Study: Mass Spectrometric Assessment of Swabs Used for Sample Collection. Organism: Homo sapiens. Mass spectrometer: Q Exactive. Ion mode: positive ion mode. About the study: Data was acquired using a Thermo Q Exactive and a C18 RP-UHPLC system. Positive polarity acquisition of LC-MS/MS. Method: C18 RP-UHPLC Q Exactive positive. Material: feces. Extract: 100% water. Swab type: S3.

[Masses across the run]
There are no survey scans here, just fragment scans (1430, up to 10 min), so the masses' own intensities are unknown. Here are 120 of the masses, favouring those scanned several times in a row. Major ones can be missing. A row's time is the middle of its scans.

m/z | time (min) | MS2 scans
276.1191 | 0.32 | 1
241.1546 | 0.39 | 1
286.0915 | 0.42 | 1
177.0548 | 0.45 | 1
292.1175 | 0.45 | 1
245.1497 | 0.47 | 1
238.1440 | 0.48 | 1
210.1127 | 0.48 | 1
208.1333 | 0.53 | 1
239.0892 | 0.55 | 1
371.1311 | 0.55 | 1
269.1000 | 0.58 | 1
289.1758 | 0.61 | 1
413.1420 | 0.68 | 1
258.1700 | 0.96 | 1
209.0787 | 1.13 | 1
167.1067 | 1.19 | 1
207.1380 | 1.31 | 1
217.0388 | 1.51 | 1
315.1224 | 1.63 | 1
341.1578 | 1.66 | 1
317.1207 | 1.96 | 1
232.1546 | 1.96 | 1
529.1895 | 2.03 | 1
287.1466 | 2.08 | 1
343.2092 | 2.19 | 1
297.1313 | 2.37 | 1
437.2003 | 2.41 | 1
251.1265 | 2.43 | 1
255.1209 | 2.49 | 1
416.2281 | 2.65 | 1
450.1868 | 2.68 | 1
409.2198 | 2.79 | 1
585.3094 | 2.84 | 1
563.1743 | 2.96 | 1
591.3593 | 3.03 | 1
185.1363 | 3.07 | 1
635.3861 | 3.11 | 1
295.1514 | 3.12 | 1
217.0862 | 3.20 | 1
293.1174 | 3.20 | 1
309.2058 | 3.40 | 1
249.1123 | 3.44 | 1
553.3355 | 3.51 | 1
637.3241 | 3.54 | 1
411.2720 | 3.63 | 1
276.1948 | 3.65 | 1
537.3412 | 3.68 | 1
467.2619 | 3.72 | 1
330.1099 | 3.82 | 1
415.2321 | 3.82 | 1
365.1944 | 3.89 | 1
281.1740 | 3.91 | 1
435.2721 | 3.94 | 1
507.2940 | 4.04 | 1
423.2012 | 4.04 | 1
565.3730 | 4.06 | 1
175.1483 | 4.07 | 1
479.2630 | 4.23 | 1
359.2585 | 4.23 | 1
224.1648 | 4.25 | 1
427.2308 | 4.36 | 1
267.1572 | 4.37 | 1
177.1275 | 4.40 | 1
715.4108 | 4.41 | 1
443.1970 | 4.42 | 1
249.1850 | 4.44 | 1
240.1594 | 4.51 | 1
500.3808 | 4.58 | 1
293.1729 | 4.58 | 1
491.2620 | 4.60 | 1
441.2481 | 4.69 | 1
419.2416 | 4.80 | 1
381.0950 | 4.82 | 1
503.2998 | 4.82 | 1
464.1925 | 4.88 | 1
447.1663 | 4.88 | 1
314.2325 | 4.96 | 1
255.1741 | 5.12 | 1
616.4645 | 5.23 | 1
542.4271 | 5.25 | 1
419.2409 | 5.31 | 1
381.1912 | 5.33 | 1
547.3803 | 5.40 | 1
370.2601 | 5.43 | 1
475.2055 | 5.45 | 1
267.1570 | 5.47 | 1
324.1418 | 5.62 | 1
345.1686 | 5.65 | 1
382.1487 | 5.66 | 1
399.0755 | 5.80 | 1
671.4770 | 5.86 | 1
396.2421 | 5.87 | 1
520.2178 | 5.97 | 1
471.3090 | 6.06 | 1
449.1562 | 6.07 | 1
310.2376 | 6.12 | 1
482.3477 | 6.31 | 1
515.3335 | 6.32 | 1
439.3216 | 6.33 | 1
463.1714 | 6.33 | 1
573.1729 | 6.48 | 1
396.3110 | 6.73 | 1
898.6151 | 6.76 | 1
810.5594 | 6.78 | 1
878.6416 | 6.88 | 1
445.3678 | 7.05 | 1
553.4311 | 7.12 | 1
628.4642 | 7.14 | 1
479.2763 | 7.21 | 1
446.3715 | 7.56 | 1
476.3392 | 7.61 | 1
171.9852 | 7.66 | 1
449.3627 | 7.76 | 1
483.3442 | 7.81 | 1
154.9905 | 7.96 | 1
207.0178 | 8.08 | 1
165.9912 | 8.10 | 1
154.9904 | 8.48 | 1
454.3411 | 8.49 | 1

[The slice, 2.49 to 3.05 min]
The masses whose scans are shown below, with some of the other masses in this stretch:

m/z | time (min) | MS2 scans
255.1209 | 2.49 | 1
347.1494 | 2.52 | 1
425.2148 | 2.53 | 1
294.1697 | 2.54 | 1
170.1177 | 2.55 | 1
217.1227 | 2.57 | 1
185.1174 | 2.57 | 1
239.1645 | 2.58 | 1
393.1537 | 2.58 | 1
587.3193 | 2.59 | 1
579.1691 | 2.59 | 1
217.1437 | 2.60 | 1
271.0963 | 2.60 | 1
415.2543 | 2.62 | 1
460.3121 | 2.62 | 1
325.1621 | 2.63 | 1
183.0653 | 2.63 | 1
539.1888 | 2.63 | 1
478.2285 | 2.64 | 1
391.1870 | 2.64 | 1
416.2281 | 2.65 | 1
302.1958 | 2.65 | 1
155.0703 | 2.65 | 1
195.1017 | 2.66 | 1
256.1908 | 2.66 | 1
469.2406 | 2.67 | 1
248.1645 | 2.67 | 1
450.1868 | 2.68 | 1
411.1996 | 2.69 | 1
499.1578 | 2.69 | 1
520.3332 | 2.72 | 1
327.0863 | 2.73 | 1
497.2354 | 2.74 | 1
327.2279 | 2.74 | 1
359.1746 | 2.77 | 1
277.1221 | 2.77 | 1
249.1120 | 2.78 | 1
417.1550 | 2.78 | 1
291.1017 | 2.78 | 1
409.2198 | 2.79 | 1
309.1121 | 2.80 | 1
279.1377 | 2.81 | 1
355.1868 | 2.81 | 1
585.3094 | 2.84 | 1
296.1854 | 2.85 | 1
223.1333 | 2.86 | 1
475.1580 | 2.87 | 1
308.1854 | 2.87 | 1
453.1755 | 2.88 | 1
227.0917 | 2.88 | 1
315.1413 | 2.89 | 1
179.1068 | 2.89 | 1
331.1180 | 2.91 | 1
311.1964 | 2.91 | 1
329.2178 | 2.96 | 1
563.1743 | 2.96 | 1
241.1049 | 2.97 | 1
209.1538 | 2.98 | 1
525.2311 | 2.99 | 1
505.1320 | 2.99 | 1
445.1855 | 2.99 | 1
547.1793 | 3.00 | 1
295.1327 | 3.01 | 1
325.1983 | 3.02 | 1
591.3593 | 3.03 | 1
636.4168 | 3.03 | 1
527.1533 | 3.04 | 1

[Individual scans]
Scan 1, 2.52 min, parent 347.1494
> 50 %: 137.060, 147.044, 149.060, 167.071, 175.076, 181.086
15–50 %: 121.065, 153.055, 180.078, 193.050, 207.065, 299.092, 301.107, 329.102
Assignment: The ion is C19H23O6+.
Peak formulas, by exact mass: m/z 121.065 C8H9O+ | m/z 137.060 C8H9O2+ | m/z 147.044 C9H7O2+ | m/z 149.060 C9H9O2+ | m/z 153.055 C8H9O3+ | m/z 167.071 C9H11O3+ | m/z 175.076 C11H11O2+ | m/z 180.078 C10H12O3+• | m/z 181.086 C10H13O3+ | m/z 193.050 C10H9O4+ | m/z 207.065 C11H11O4+ | m/z 299.092 C17H15O5+ | m/z 301.107 C17H17O5+

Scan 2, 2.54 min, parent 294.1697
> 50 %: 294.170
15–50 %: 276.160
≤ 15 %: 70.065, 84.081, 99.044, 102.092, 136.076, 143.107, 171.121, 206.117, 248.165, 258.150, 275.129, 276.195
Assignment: The ion is C16H24NO4+.
Peak formulas, by exact mass: m/z 70.065 C4H8N+ | m/z 84.081 C5H10N+ | m/z 99.044 C5H7O2+ | m/z 102.092 C5H12NO+ | m/z 136.076 C8H10NO+ | m/z 143.107 C8H15O2+ | m/z 206.117 C12H16NO2+ | m/z 248.165 C15H22NO2+ | m/z 258.150 C16H20NO2+ | m/z 276.160 C16H22NO3+ | m/z 294.170 C16H24NO4+ precursor

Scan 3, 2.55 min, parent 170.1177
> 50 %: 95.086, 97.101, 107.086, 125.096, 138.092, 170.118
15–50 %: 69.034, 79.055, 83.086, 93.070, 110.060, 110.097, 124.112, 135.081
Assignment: C9H16NO2+; most likely C9H15NO2 as [M+H]+. No structure assigned.
Peak formulas, by exact mass: m/z 69.034 C4H5O+ | m/z 79.055 C6H7+ | m/z 83.086 C6H11+ | m/z 93.070 C7H9+ | m/z 95.086 C7H11+ | m/z 97.101 C7H13+ | m/z 107.086 C8H11+ | m/z 110.060 C6H8NO+ | m/z 110.097 C7H12N+ | m/z 124.112 C8H14N+ | m/z 125.096 C8H13O+ | m/z 135.081 C9H11O+ | m/z 138.092 C8H12NO+ | m/z 170.118 C9H16NO2+ precursor

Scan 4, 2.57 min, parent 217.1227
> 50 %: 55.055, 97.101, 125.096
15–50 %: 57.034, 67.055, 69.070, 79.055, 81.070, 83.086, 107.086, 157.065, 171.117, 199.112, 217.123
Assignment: The ion is C14H17O2+.
Peak formulas, by exact mass: m/z 55.055 C4H7+ | m/z 57.034 C3H5O+ | m/z 67.055 C5H7+ | m/z 69.070 C5H9+ | m/z 79.055 C6H7+ | m/z 81.070 C6H9+ | m/z 83.086 C6H11+ | m/z 97.101 C7H13+ | m/z 107.086 C8H11+ | m/z 125.096 C8H13O+ | m/z 157.065 C11H9O+ | m/z 171.117 C13H15+ | m/z 199.112 C14H15O+ | m/z 217.123 C14H17O2+ precursor

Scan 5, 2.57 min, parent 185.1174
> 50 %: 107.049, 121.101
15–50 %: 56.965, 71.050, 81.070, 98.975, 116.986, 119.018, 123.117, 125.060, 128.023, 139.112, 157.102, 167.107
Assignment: The ion is C10H17O3+.
Peak formulas, by exact mass: m/z 71.050 C4H7O+ | m/z 81.070 C6H9+ | m/z 107.049 C7H7O+ | m/z 121.101 C9H13+ | m/z 123.117 C9H15+ | m/z 125.060 C7H9O2+ | m/z 139.112 C9H15O+ | m/z 167.107 C10H15O2+

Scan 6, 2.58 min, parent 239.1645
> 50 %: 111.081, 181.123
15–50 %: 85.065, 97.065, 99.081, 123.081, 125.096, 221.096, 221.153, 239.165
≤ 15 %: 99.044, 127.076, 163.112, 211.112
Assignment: The ion is C14H23O3+.
Peak formulas, by exact mass: m/z 85.065 C5H9O+ | m/z 97.065 C6H9O+ | m/z 99.044 C5H7O2+ | m/z 99.081 C6H11O+ | m/z 111.081 C7H11O+ | m/z 123.081 C8H11O+ | m/z 125.096 C8H13O+ | m/z 127.076 C7H11O2+ | m/z 163.112 C11H15O+ | m/z 181.123 C11H17O2+ | m/z 239.165 C14H23O3+ precursor

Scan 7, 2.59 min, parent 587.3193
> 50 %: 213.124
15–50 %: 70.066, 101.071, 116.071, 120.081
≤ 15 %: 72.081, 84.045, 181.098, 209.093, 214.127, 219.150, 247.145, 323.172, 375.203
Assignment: C29H43N6O7+; most likely C29H42N6O7 as [M+H]+. No structure assigned. Class: Polypeptides.
Peak formulas, by exact mass: m/z 70.066 C4H8N+ | m/z 72.081 C4H10N+ | m/z 84.045 C4H6NO+ | m/z 101.071 C4H9N2O+ | m/z 116.071 C5H10NO2+ | m/z 120.081 C8H10N+ | m/z 181.098 C9H13N2O2+ | m/z 209.093 C10H13N2O3+ | m/z 213.124 C10H17N2O3+ | m/z 219.150 C13H19N2O+ | m/z 247.145 C14H19N2O2+ | m/z 323.172 C15H23N4O4+ | m/z 375.203 C19H27N4O4+
Ranked candidates for C29H42N6O7 [M+H]+: CC(C)C(NC(=O)C(N)Cc1ccccc1)C(=O)NC(CCC(N)=O)C(=O)N1CCCC1C(=O)N1CCCC1C(=O)O (in silico) (15%) | other (85%)

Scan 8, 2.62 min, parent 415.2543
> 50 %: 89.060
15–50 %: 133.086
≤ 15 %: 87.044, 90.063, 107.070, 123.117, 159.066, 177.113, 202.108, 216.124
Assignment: Formula C18H38O10, ion [M+H]+. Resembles Nonaethylene glycol (OCCOCCOCCOCCOCCOCCOCCOCCOCCO) but not peak for peak; possibly an isomer. Compound class: Organic oxygen compounds > Organooxygen compounds.
Peak formulas, by exact mass: m/z 87.044 C4H7O2+ | m/z 89.060 C4H9O2+ | m/z 107.070 C4H11O3+ | m/z 133.086 C6H13O3+ | m/z 177.113 C8H17O4+

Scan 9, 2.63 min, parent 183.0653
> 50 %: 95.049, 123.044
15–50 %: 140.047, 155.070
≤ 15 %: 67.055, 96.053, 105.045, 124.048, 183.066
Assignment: Syringaldehyde, C9H10O4, [M+H]+, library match (level 2). SMILES COc1cc(C=O)cc(OC)c1O.
Peak formulas, by exact mass: m/z 67.055 C5H7+ | m/z 95.049 C6H7O+ | m/z 123.044 C7H7O2+ | m/z 140.047 C7H8O3+• | m/z 155.070 C8H11O3+ | m/z 183.066 C9H11O4+ precursor

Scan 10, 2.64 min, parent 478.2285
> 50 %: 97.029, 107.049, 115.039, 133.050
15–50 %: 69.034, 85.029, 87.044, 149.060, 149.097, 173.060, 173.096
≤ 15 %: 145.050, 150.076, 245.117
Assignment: The ion is C21H36NO11+. Class: Fatty Acyls.
Peak formulas, by exact mass: m/z 69.034 C4H5O+ | m/z 85.029 C4H5O2+ | m/z 87.044 C4H7O2+ | m/z 97.029 C5H5O2+ | m/z 107.049 C7H7O+ | m/z 115.039 C5H7O3+ | m/z 133.050 C5H9O4+ | m/z 145.050 C6H9O4+ | m/z 149.060 C9H9O2+ | m/z 149.097 C10H13O+ | m/z 150.076 C5H12NO4+ | m/z 173.060 C11H9O2+ | m/z 173.096 C12H13O+ | m/z 245.117 C15H17O3+

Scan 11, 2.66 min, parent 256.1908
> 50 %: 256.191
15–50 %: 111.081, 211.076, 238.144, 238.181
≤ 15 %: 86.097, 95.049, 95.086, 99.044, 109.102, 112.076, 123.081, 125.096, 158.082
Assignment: The ion is C14H26NO3+.
Peak formulas, by exact mass: m/z 95.049 C6H7O+ | m/z 95.086 C7H11+ | m/z 99.044 C5H7O2+ | m/z 109.102 C8H13+ | m/z 111.081 C7H11O+ | m/z 123.081 C8H11O+ | m/z 125.096 C8H13O+ | m/z 158.082 C7H12NO3+ | m/z 238.181 C14H24NO2+ | m/z 256.191 C14H26NO3+ precursor

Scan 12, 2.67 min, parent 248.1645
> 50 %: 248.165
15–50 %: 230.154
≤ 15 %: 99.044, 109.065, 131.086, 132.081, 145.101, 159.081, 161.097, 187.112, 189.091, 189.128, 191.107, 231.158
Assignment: The ion is C15H22NO2+.
Peak formulas, by exact mass: m/z 99.044 C5H7O2+ | m/z 109.065 C7H9O+ | m/z 131.086 C10H11+ | m/z 145.101 C11H13+ | m/z 159.081 C11H11O+ | m/z 161.097 C11H13O+ | m/z 187.112 C13H15O+ | m/z 189.091 C12H13O2+ | m/z 189.128 C13H17O+ | m/z 191.107 C12H15O2+ | m/z 230.154 C15H20NO+ | m/z 248.165 C15H22NO2+ precursor

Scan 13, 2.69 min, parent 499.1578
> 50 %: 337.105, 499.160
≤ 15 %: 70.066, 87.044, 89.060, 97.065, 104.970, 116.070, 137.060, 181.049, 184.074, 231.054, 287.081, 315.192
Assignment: [M+K]+ of C21H32O11; a weak lead is CC(CCc1ccc(O)cc1)OC1OC(COC2OCC(O)(CO)C2O)C(O)C(O)C1O or something close to it. This ion alone may not settle the call.
Peak formulas, by exact mass: m/z 87.044 C4H7O2+ | m/z 89.060 C4H9O2+ | m/z 137.060 C8H9O2+ | m/z 337.105 C15H22KO6+ | m/z 499.160 C21H32KO11+ precursor

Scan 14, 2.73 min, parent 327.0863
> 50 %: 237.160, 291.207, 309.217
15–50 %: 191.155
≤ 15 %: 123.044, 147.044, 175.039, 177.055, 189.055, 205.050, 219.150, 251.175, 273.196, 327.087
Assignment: C18H15O6+; most likely C18H14O6 as [M+H]+. No structure assigned. Some main peaks are unassigned, so the spectrum may be mixed.

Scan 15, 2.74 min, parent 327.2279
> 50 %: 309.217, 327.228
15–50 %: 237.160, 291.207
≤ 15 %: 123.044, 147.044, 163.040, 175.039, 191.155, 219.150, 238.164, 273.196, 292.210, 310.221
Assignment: Best ion formula, uncertain: C17H31N2O4+.
Peak formulas, by exact mass: m/z 175.039 C10H7O3+ | m/z 191.155 C12H19N2+ | m/z 237.160 C13H21N2O2+ | m/z 273.196 C17H25N2O+ | m/z 291.207 C17H27N2O2+ | m/z 309.217 C17H29N2O3+ | m/z 327.228 C17H31N2O4+ precursor

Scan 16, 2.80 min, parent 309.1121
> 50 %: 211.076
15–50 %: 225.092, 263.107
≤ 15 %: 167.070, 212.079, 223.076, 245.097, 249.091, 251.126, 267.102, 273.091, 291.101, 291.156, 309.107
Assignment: The ion is C19H17O4+.
Peak formulas, by exact mass: m/z 167.070 C9H11O3+ | m/z 211.076 C14H11O2+ | m/z 223.076 C15H11O2+ | m/z 225.092 C15H13O2+ | m/z 245.097 C18H13O+ | m/z 249.091 C17H13O2+ | m/z 263.107 C18H15O2+ | m/z 273.091 C19H13O2+ | m/z 291.101 C19H15O3+

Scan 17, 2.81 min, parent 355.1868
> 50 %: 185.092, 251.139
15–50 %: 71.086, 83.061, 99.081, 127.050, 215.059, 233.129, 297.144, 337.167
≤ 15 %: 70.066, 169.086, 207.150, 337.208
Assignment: Low-mass fragments fit 169.086 C9H13O3+, 127.050 C5H7N2O2+, 99.081 C6H11O+, 83.061 C4H7N2+, 71.086 C5H11+, 70.066 C4H8N+.

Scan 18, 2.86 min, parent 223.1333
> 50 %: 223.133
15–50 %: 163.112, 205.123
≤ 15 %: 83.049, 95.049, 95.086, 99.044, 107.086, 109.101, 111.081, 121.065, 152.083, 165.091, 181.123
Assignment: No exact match. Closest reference: 2-(6-hydroxy-6-methyloctyl)-2H-furan-5-one, CCC(C)(O)CCCCCC1C=CC(=O)O1 ([M+H-H2O]+ 209.1536), shifted by +13.9793 (+O -H2). (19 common, 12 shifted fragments) Ion formula C13H19O3+. Treat the relationship as a lead only.
Peak formulas, by exact mass: m/z 83.049 C5H7O+ | m/z 95.049 C6H7O+ | m/z 95.086 C7H11+ | m/z 99.044 C5H7O2+ | m/z 107.086 C8H11+ | m/z 109.101 C8H13+ | m/z 111.081 C7H11O+ | m/z 121.065 C8H9O+ | m/z 163.112 C11H15O+ | m/z 205.123 C13H17O2+ | m/z 223.133 C13H19O3+ precursor

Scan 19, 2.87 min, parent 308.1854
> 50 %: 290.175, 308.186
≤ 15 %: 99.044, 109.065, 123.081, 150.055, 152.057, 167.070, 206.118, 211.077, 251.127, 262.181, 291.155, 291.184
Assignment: C17H26NO4+; most likely C17H25NO4 as [M+H]+. No structure assigned.
Peak formulas, by exact mass: m/z 99.044 C5H7O2+ | m/z 109.065 C7H9O+ | m/z 123.081 C8H11O+ | m/z 150.055 C8H8NO2+ | m/z 167.070 C9H11O3+ | m/z 206.118 C12H16NO2+ | m/z 262.181 C16H24NO2+ | m/z 290.175 C17H24NO3+ | m/z 308.186 C17H26NO4+ precursor

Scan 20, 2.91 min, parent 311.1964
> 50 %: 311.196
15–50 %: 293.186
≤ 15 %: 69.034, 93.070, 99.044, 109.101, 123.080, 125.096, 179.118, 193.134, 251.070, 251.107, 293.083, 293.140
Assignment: Formula only (level 4): C16H26N2O4, [M+H]+.
Peak formulas, by exact mass: m/z 69.034 C4H5O+ | m/z 93.070 C7H9+ | m/z 99.044 C5H7O2+ | m/z 109.101 C8H13+ | m/z 123.080 C8H11O+ | m/z 125.096 C8H13O+ | m/z 179.118 C10H15N2O+ | m/z 193.134 C11H17N2O+ | m/z 293.186 C16H25N2O3+ | m/z 311.196 C16H27N2O4+ precursor

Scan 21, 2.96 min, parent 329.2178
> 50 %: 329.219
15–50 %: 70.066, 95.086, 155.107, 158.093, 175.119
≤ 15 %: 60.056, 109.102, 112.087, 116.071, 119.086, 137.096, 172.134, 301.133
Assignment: C15H29N4O4+; most likely C15H28N4O4 as [M+H]+. No structure assigned.
Peak formulas, by exact mass: m/z 70.066 C4H8N+ | m/z 95.086 C7H11+ | m/z 109.102 C8H13+ | m/z 112.087 C5H10N3+ | m/z 116.071 C5H10NO2+ | m/z 119.086 C9H11+ | m/z 137.096 C9H13O+ | m/z 155.107 C9H15O2+ | m/z 158.093 C6H12N3O2+ | m/z 172.134 C9H18NO2+ | m/z 175.119 C6H15N4O2+ | m/z 329.219 C15H29N4O4+ precursor

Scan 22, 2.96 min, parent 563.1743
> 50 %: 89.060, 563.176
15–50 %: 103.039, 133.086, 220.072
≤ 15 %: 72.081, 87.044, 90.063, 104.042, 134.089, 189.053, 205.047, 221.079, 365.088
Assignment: C25H32NaO13+; most likely C25H32O13 as [M+Na]+. No structure assigned. Class: Tannins.
Peak formulas, by exact mass: m/z 87.044 C4H7O2+ | m/z 89.060 C4H9O2+ | m/z 103.039 C4H7O3+ | m/z 133.086 C6H13O3+ | m/z 189.053 C9H10NaO3+ | m/z 205.047 C9H10NaO4+ | m/z 220.072 C10H13NaO4+• | m/z 221.079 C10H14NaO4+ | m/z 365.088 C17H17O9+ | m/z 563.176 C25H32NaO13+ precursor

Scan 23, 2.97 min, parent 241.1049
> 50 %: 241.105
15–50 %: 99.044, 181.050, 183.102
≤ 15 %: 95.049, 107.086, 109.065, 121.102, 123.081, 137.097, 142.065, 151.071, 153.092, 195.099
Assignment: C10H18NaO5+; most likely C10H18O5 as [M+Na]+. No structure assigned.
Peak formulas, by exact mass: m/z 95.049 C6H7O+ | m/z 99.044 C5H7O2+ | m/z 107.086 C8H11+ | m/z 109.065 C7H9O+ | m/z 121.102 C9H13+ | m/z 123.081 C8H11O+ | m/z 137.097 C9H13O+ | m/z 153.092 C9H13O2+ | m/z 183.102 C10H15O3+ | m/z 195.099 C9H16NaO3+ | m/z 241.105 C10H18NaO5+ precursor

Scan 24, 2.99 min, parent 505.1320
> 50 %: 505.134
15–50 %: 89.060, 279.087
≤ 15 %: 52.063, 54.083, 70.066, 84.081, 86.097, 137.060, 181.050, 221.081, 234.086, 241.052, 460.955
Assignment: Low-mass fragments fit 89.060 C4H9O2+, 86.097 C5H12N+, 84.081 C5H10N+, 70.066 C4H8N+. Possible markers: 89.060 (polyethylene glycol unit), 86.097 (leucine or isoleucine immonium), 84.081 (lysine or pipecolate immonium).

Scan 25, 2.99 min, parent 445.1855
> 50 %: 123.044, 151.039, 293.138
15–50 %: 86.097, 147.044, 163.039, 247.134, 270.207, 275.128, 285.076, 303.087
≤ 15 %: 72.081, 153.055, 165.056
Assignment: Low-mass fragments fit 153.055 C8H9O3+, 123.044 C7H7O2+, 86.097 C5H12N+, 72.081 C4H10N+. Possible markers: 86.097 (leucine or isoleucine immonium).

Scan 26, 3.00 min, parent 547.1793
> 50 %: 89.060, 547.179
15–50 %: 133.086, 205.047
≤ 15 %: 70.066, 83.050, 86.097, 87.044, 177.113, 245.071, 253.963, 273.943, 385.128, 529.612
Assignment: C25H32NaO12+; most likely C25H32O12 as [M+Na]+. No structure assigned.
Peak formulas, by exact mass: m/z 83.050 C5H7O+ | m/z 87.044 C4H7O2+ | m/z 89.060 C4H9O2+ | m/z 133.086 C6H13O3+ | m/z 177.113 C8H17O4+ | m/z 205.047 C9H10NaO4+ | m/z 385.128 C21H21O7+ | m/z 547.179 C25H32NaO12+ precursor
Ranked candidates for C25H32O12 [M+Na]+: COc1cc(C2Oc3cc(CCCO)cc(OC4OC(CO)C(O)C(O)C4O)c3OC2CO)ccc1O (8%) | COc1cc(C2Oc3cc(CCCO)cc(O)c3OC2CO)ccc1OC1OC(CO)C(O)C(O)C1O (7%) | other (85%)

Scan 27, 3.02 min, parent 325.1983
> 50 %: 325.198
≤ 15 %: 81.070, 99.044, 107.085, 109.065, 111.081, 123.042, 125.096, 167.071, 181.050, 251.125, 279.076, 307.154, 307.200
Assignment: Ranked ion formulas (unconfirmed): C16H30NaO5+, score 0.09. Low-mass fragments fit 125.096 C8H13O+, 111.081 C7H11O+, 109.065 C7H9O+, 107.085 C8H11+, 99.044 C5H7O2+, 81.070 C6H9+.

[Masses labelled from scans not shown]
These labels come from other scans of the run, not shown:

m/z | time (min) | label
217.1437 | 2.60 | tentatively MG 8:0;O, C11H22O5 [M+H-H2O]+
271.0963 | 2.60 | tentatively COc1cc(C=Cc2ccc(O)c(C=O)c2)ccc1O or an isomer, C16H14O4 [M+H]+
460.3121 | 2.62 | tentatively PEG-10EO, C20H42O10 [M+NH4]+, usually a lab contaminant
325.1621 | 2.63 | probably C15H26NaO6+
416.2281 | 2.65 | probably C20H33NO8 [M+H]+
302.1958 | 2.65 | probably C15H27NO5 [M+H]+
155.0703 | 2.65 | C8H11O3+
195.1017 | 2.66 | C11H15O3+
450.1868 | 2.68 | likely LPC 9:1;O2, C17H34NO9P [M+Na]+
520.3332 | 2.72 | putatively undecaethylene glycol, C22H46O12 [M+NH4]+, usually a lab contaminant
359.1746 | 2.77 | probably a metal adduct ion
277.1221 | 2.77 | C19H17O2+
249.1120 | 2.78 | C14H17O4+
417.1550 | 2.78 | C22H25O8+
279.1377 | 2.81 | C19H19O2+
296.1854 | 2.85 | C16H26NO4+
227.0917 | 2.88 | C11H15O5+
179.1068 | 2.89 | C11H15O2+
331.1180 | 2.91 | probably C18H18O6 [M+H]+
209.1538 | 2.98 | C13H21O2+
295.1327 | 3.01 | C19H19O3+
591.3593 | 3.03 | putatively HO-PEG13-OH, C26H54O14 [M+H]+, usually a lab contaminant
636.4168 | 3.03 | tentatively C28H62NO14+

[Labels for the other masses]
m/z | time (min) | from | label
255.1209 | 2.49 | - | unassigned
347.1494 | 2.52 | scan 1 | C19H23O6+
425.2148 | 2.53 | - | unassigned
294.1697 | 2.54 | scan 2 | C16H24NO4+
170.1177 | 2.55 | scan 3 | probably C9H15NO2 [M+H]+
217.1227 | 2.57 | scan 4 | C14H17O2+
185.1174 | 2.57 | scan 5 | C10H17O3+
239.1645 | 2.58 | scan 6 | C14H23O3+
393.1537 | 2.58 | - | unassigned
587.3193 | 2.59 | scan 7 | probably C29H42N6O7 [M+H]+
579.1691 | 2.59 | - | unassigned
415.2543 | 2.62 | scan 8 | tentatively Nonaethylene glycol or an isomer, C18H38O10 [M+H]+, usually a lab contaminant
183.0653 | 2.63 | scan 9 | putatively Syringaldehyde, C9H10O4 [M+H]+
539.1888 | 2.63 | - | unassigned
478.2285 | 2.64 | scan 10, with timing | probably [M+NH4]+ of the molecule that gives 499.1578 (C21H32O11)
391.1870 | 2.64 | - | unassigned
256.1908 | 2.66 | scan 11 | C14H26NO3+
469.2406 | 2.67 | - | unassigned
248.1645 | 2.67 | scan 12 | C15H22NO2+
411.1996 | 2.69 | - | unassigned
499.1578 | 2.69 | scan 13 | tentatively CC(CCc1ccc(O)cc1)OC1OC(COC2OCC(O)(CO)C2O)C(O)C(O)C1O or an isomer, C21H32O11 [M+K]+
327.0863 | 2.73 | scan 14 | probably C18H14O6 [M+H]+ (the spectrum may be mixed)
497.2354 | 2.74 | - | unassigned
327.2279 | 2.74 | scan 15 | tentatively C17H31N2O4+
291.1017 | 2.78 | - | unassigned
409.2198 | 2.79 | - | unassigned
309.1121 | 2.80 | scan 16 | C19H17O4+
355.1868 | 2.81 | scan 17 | unassigned
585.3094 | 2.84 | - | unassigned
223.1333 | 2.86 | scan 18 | C13H19O3+
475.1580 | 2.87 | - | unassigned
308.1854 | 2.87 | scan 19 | probably C17H25NO4 [M+H]+
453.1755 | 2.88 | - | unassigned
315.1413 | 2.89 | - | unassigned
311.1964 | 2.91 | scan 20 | probably C16H26N2O4 [M+H]+
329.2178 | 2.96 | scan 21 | probably C15H28N4O4 [M+H]+
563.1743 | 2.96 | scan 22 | probably C25H32O13 [M+Na]+
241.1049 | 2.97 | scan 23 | probably C10H18O5 [M+Na]+
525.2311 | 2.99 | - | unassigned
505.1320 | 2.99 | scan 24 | unassigned
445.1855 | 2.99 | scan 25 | unassigned
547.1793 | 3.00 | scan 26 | probably C25H32O12 [M+Na]+
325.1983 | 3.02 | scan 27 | unassigned
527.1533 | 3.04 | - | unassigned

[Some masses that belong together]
- At 2.69 min, 2 masses probably come from one molecule, tentatively CC(CCc1ccc(O)cc1)OC1OC(COC2OCC(O)(CO)C2O)C(O)C(O)C1O or an isomer (C21H32O11): 499.1578 [M+K]+ and 478.2285 [M+NH4]+.